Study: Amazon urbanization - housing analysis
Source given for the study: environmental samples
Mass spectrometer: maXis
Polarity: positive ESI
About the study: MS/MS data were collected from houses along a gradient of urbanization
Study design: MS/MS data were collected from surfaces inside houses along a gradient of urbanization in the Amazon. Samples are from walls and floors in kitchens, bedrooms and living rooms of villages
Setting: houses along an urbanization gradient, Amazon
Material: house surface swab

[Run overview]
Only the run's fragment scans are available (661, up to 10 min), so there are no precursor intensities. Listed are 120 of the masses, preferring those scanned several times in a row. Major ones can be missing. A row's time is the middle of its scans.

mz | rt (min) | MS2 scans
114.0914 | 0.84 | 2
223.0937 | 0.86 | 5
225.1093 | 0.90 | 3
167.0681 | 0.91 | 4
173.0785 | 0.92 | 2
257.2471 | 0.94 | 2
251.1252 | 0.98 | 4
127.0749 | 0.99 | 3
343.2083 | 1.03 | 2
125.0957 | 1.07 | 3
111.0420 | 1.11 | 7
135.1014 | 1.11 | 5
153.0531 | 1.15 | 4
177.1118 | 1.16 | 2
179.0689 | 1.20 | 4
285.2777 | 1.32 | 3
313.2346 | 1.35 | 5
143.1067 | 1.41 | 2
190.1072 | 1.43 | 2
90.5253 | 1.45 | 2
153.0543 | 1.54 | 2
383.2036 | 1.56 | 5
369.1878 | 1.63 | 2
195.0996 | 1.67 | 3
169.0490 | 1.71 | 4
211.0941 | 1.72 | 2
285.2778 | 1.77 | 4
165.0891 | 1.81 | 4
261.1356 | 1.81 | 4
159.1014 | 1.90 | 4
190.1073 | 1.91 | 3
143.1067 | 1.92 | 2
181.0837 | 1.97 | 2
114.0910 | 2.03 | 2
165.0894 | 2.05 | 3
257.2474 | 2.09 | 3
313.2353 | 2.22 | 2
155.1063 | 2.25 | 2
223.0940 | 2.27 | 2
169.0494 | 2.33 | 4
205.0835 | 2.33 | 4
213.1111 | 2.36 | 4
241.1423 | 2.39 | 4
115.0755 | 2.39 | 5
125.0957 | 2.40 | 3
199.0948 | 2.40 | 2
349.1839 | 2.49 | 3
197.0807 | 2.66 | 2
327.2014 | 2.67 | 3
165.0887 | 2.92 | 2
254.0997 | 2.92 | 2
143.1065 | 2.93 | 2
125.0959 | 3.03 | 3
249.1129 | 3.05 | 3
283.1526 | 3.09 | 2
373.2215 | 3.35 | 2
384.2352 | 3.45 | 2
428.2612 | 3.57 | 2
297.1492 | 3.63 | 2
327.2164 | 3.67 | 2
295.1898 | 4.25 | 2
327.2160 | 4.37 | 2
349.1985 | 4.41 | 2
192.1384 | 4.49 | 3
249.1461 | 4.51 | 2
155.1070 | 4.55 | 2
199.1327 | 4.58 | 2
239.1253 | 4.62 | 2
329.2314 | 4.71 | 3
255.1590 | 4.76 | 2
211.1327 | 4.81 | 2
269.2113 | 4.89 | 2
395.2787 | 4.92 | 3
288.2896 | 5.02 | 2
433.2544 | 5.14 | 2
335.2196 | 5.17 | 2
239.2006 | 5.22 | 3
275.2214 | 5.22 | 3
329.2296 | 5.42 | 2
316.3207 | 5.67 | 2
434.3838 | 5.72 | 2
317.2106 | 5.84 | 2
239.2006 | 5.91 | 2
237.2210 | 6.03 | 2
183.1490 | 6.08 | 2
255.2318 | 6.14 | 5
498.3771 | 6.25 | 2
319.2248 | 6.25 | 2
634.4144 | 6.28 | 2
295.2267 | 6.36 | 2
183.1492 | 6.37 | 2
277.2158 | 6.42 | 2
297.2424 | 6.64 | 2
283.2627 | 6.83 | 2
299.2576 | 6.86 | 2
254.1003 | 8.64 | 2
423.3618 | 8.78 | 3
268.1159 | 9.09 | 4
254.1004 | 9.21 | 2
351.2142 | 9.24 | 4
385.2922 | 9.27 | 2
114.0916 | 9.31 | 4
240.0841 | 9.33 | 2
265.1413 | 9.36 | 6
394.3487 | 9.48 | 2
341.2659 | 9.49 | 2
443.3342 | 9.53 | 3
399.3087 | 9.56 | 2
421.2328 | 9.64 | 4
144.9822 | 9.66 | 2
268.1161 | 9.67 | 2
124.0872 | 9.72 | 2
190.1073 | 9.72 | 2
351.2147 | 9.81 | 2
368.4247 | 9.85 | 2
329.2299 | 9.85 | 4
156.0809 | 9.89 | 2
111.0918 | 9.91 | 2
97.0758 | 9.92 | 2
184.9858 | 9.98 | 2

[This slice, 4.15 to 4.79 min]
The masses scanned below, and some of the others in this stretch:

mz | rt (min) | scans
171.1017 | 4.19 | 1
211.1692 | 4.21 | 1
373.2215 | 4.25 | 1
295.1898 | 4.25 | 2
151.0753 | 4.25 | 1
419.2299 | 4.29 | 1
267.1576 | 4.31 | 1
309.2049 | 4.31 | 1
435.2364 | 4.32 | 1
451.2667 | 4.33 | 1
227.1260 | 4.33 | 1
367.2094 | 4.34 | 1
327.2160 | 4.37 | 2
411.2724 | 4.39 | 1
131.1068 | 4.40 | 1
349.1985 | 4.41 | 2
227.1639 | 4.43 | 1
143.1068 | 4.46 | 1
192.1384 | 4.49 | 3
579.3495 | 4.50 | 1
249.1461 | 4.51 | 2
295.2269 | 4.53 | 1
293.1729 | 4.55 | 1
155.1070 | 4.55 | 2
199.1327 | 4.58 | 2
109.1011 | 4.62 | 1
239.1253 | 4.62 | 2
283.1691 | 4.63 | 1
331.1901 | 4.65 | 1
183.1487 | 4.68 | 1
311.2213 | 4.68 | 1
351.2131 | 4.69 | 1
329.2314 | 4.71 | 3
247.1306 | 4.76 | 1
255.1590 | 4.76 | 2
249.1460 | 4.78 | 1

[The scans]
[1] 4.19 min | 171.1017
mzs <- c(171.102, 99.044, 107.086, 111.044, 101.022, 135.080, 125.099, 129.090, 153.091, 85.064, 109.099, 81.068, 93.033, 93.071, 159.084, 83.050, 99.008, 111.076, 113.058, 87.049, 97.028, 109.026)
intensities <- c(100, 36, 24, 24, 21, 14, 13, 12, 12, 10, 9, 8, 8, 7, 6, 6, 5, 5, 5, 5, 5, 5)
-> C9H15O3+; most likely C9H14O3 as [M+H]+. No structure assigned.
Annotated peaks:
- 85.064 C5H9O+ (loss of C4H6O2)
- 93.033 C6H5O+
- 97.028 C5H5O2+ (loss of C4H10O)
- 99.008 C4H3O3+ (loss of C5H12)
- 99.044 C5H7O2+ (loss of C4H8O)
- 101.022 C4H5O3+ (loss of C5H10)
- 107.086 C8H11+ (loss of CH2O2 + H2O)
- 111.044 C6H7O2+ (loss of C3H8O)
- 129.090 C7H13O2+ (loss of C2H2O)
- 135.080 C9H11O+ (loss of 2 H2O)
- 153.091 C9H13O2+ (loss of H2O)
- 171.102 precursor

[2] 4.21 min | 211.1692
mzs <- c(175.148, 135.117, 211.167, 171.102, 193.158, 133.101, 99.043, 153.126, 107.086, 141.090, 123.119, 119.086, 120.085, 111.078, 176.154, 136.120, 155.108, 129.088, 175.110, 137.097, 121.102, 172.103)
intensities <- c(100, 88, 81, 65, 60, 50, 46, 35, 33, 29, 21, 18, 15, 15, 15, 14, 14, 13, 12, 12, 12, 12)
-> Ion formula C13H23O2+; adduct and structure open.
Annotated peaks:
- 99.043 C5H7O2+
- 107.086 C8H11+
- 121.102 C9H13+ (loss of C4H10O2)
- 133.101 C10H13+
- 135.117 C10H15+ (loss of C3H8O2)
- 137.097 C9H13O+ (loss of C4H10O)
- 141.090 C8H13O2+ (loss of C5H10)
- 153.126 C10H17O+ (loss of C3H6O)
- 155.108 C9H15O2+ (loss of C4H8)
- 175.148 C13H19+ (loss of 2 H2O)
- 193.158 C13H21O+ (loss of H2O)
- 211.167 precursor

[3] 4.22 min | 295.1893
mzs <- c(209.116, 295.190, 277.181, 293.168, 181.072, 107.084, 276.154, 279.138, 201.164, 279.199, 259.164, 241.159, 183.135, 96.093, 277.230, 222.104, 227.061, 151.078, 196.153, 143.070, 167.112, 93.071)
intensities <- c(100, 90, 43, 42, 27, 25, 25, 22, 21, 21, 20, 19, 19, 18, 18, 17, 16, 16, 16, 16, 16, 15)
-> Ion formula probably C17H27O4+. This scan alone may not settle the call.

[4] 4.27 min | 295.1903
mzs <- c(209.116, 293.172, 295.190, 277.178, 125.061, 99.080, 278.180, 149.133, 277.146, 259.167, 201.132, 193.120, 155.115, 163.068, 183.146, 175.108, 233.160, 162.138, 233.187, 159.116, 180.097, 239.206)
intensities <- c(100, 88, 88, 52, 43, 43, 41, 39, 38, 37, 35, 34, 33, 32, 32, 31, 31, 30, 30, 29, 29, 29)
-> Ion formula probably C17H27O4+. Some main peaks are unassigned, so the spectrum may be mixed.

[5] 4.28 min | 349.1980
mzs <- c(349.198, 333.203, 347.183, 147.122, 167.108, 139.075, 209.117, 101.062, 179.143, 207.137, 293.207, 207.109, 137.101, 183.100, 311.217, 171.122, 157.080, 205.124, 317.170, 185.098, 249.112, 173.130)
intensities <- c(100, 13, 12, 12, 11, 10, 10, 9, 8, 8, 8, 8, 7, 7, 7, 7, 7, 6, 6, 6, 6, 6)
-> Ion formula probably C18H30NaO5+. This ion alone may not settle the call.

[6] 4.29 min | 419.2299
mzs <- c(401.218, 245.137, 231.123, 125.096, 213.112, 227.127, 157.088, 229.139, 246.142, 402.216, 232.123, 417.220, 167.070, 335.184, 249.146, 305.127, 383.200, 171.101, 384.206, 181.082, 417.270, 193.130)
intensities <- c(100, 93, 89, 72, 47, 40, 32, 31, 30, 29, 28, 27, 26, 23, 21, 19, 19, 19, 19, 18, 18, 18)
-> Ion formula probably C20H35O9+. This scan alone may not settle the call.

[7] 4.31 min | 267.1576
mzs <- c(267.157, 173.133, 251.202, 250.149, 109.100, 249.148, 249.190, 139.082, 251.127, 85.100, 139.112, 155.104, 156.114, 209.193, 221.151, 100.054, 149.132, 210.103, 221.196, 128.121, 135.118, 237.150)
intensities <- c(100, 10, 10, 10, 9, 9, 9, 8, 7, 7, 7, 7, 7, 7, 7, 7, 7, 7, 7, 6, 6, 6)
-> Ion formula probably C15H23O4+.

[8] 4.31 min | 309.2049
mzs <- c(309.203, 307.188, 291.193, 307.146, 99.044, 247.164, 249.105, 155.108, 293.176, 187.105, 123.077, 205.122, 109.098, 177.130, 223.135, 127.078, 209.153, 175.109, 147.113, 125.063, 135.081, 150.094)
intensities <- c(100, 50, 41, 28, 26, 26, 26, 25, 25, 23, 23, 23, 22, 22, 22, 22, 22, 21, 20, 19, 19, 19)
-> Ion formula probably C18H29O4+. This scan alone may not settle the call.

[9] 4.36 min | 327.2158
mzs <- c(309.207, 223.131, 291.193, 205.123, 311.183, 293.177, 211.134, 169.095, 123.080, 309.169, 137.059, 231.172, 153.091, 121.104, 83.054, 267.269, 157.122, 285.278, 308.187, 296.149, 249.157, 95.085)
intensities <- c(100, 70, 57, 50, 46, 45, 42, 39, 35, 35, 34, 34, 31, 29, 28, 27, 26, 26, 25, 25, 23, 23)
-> Ion formula probably C18H31O5+.

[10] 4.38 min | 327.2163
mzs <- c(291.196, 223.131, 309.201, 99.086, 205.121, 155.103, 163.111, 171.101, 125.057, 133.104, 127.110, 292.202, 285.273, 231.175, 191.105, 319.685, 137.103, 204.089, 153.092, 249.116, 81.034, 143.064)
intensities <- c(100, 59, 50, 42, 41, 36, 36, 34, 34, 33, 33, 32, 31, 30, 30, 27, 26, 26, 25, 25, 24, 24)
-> Ion formula probably C18H31O5+. Some main peaks are unassigned, so the spectrum may be mixed.

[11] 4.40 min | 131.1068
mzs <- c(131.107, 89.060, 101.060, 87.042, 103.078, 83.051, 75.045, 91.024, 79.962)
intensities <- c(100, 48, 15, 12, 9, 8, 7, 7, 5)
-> C7H15O2+; most likely C7H14O2 as [M+H]+. No structure assigned. Likely class: Fatty Acyls.
Candidates for C7H14O2 [M+H]+, with the chance of each:
- 27% Heptanoate, CCCCCCC(=O)O
- 10% 2-methylhexanoic acid, CCCCC(C)C(=O)O
- 7% CCCC(C)CC(=O)O
- 6% CCC(C)CCC(=O)O
- 6% Methyl hexanoate, CCCCCC(=O)OC
- 44% something else
Annotated peaks:
- 75.045 C3H7O2+ (loss of C4H8)
- 101.060 C5H9O2+ (loss of C2H6)
- 131.107 precursor

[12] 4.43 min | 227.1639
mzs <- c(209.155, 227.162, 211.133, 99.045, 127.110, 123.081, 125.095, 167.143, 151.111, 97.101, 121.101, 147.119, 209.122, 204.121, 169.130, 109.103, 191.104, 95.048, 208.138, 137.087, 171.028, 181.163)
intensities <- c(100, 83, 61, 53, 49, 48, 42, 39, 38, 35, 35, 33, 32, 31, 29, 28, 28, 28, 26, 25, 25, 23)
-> Ion formula C13H23O3+; adduct and structure open. Some main peaks are unassigned, so the spectrum may be mixed.

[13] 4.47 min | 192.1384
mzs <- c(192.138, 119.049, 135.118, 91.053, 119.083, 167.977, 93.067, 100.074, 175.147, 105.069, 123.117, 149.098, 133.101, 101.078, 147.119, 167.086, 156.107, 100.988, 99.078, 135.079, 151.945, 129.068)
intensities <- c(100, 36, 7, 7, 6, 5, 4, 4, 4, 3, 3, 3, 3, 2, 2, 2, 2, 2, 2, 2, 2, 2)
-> Ion formula C12H18NO+; adduct and structure open.
Annotated peaks:
- 91.053 C7H7+
- 105.069 C8H9+ (loss of C4H9NO)
- 119.049 C8H7O+ (loss of C4H11N)
- 123.117 C9H15+ (loss of C3H3NO)
- 133.101 C10H13+ (loss of C2H5NO)
- 135.118 C10H15+ (loss of C2H3NO)
- 192.138 precursor

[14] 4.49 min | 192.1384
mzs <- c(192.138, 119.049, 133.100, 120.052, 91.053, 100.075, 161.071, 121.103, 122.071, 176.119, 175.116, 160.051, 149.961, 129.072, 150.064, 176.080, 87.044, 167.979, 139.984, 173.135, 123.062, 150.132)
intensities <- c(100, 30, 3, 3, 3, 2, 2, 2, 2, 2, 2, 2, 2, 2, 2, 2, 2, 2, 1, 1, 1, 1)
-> Ion formula C12H18NO+; adduct and structure open.
Annotated peaks:
- 100.075 C5H10NO+ (loss of C7H8)
- 119.049 C8H7O+ (loss of C4H11N)
- 133.100 C10H13+ (loss of C2H5NO)
- 192.138 precursor

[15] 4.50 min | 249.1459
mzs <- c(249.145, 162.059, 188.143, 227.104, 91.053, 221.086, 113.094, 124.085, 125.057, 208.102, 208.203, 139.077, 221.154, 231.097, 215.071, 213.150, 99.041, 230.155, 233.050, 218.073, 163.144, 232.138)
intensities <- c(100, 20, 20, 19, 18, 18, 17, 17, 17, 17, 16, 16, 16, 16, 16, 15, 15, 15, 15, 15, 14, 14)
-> Ion formula C13H22NaO3+; adduct and structure open. This ion alone may not settle the call.

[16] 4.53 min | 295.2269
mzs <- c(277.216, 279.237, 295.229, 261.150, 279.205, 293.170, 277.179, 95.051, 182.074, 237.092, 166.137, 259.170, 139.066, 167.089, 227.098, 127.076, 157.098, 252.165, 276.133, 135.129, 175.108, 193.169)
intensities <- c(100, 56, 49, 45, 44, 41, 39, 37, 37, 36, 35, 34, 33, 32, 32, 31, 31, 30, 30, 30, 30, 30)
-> Ion formula probably C18H31O3+. Some main peaks are unassigned, so the spectrum may be mixed.

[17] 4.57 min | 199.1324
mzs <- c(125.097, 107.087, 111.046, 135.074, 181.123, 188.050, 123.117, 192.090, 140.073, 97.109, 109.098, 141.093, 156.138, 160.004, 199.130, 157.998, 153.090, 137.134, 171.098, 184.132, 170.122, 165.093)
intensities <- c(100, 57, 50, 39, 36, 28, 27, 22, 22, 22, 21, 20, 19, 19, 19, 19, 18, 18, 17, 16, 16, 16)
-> Ion formula probably C11H19O3+. Some main peaks are unassigned, so the spectrum may be mixed.

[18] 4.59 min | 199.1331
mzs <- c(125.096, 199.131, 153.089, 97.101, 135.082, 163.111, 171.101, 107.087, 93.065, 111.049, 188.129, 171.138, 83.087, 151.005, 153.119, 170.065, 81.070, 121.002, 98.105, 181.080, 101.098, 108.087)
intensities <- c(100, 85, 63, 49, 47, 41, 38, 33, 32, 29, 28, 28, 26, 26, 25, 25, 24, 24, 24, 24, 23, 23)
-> Ion formula C11H19O3+; adduct and structure open. Some main peaks are unassigned, so the spectrum may be mixed.

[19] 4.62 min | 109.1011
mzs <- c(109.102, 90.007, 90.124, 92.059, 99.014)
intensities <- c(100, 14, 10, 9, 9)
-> Ion formula probably C8H13+. May be an in-source fragment.

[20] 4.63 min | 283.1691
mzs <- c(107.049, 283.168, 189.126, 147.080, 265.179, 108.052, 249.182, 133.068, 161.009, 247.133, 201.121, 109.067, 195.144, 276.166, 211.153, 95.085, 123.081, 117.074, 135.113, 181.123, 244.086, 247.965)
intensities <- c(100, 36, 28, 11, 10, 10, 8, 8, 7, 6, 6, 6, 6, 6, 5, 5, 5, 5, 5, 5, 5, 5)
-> Ion formula probably C19H23O2+.
Annotated peaks:
- 95.085 C7H11+
- 107.049 C7H7O+
- 123.081 C8H11O+
- 147.080 C10H11O+
- 181.123 C11H17O2+
- 189.126 C13H17O+ (loss of C6H6O)
- 283.168 precursor

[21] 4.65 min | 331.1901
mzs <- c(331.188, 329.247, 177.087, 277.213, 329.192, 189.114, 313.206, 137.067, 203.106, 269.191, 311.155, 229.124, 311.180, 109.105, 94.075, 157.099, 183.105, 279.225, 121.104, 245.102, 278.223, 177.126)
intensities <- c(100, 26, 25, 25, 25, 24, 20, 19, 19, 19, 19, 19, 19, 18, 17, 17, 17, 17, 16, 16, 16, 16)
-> Ion formula probably C20H27O4+. Some main peaks are unassigned, so the spectrum may be mixed.

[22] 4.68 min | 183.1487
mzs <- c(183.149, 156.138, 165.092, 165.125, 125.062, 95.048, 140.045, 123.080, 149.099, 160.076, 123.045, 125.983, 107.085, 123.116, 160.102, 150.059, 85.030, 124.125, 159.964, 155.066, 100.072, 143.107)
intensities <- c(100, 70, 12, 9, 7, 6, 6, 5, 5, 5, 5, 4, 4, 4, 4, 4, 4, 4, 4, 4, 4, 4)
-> C10H19N2O+; most likely C10H18N2O as [M+H]+. No structure assigned.
Annotated peaks:
- 95.048 C6H7O+ (loss of C4H12N2)
- 107.085 C8H11+ (loss of C2H8N2O)
- 123.080 C8H11O+ (loss of C2H8N2)
- 123.116 C9H15+ (loss of CH4N2O)
- 156.138 C9H18NO+ (loss of HCN)
- 183.149 precursor

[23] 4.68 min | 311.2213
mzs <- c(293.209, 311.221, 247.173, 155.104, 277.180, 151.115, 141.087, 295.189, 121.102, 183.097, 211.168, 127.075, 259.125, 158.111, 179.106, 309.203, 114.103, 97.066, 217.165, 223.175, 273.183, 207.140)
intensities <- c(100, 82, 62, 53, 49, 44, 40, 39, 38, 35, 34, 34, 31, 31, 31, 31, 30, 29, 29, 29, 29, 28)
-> Ion formula probably C18H31O4+.

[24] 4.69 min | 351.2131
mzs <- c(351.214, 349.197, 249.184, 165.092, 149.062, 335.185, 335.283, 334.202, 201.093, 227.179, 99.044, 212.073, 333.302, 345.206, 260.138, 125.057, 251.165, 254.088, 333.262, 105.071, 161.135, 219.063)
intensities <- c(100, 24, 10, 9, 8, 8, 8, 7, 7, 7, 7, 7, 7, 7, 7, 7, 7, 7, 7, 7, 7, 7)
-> Ion formula probably C18H32NaO5+. This ion alone may not settle the call.

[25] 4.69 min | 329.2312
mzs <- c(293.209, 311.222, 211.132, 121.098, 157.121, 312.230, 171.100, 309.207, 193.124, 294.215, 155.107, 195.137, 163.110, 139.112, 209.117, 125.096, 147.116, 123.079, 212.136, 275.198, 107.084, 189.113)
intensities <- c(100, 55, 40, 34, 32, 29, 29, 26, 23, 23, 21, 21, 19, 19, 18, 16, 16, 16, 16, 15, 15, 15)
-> Ion formula probably C18H33O5+.
Annotated peaks:
- 125.096 C8H13O+
- 139.112 C9H15O+
- 147.116 C11H15+
- 155.107 C9H15O2+
- 157.121 C9H17O2+
- 171.100 C9H15O3+
- 189.113 C9H17O4+
- 195.137 C12H19O2+
- 211.132 C12H19O3+
- 275.198 C18H27O2+ (loss of 3 H2O)
- 293.209 C18H29O3+ (loss of 2 H2O)
- 311.222 C18H31O4+ (loss of H2O)

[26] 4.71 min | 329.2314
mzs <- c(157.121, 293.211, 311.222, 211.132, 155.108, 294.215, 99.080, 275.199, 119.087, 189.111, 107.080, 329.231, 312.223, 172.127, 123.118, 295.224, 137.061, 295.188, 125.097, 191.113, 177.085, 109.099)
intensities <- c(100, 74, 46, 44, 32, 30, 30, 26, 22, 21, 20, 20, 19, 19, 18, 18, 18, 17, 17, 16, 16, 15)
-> Ion formula probably C18H33O5+.
Annotated peaks:
- 99.080 C6H11O+
- 123.118 C9H15+
- 125.097 C8H13O+
- 155.108 C9H15O2+
- 157.121 C9H17O2+
- 189.111 C9H17O4+
- 211.132 C12H19O3+
- 275.199 C18H27O2+ (loss of 3 H2O)
- 293.211 C18H29O3+ (loss of 2 H2O)
- 295.188 C17H27O4+
- 311.222 C18H31O4+ (loss of H2O)
- 329.231 precursor

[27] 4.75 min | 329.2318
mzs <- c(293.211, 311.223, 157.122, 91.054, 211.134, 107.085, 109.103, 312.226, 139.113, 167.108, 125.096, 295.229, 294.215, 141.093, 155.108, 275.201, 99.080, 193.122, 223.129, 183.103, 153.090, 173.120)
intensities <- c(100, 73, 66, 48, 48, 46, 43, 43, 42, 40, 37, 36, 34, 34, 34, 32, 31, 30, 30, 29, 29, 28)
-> Ion formula probably C18H33O5+.
Annotated peaks:
- 91.054 C7H7+
- 99.080 C6H11O+
- 107.085 C8H11+
- 125.096 C8H13O+
- 139.113 C9H15O+
- 153.090 C9H13O2+
- 157.122 C9H17O2+
- 167.108 C10H15O2+
- 183.103 C10H15O3+
- 211.134 C12H19O3+
- 275.201 C18H27O2+ (loss of 3 H2O)
- 293.211 C18H29O3+ (loss of 2 H2O)
- 311.223 C18H31O4+ (loss of H2O)

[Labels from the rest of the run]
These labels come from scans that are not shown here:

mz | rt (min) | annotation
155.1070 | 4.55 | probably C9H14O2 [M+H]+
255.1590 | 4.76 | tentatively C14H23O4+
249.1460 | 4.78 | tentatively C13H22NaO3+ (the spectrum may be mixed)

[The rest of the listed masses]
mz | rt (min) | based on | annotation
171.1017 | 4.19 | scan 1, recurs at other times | probably C9H14O3 [M+H]+ (perhaps background, or a peak's tail)
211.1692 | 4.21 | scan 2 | C13H23O2+
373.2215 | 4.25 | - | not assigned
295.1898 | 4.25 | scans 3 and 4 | tentatively C17H27O4+
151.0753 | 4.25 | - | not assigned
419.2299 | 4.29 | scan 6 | tentatively C20H35O9+
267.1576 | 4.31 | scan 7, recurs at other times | tentatively C15H23O4+ (perhaps background, or a peak's tail)
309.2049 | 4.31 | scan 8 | tentatively C18H29O4+
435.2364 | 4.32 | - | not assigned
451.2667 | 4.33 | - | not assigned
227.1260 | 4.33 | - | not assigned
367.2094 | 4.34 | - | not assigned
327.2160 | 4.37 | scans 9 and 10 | tentatively C18H31O5+
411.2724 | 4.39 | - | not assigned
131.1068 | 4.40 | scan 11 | probably C7H14O2 [M+H]+
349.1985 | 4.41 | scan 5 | tentatively C18H30NaO5+
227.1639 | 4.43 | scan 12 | probably C13H23O3+ (the spectrum may be mixed)
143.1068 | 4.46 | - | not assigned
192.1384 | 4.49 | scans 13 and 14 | C12H18NO+
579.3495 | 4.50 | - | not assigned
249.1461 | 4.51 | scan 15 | probably C13H22NaO3+
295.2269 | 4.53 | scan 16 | tentatively C18H31O3+ (the spectrum may be mixed)
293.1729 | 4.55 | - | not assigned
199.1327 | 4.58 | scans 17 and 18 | tentatively C11H19O3+ (the spectrum may be mixed)
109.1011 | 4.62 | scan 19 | tentatively C8H13+
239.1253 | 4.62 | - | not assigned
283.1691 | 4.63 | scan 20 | tentatively C19H23O2+
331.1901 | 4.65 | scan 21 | tentatively C20H27O4+ (the spectrum may be mixed)
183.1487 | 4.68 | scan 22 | probably C10H18N2O [M+H]+
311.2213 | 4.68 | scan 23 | tentatively C18H31O4+
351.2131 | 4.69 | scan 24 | tentatively C18H32NaO5+
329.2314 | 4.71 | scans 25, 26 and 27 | tentatively C18H33O5+
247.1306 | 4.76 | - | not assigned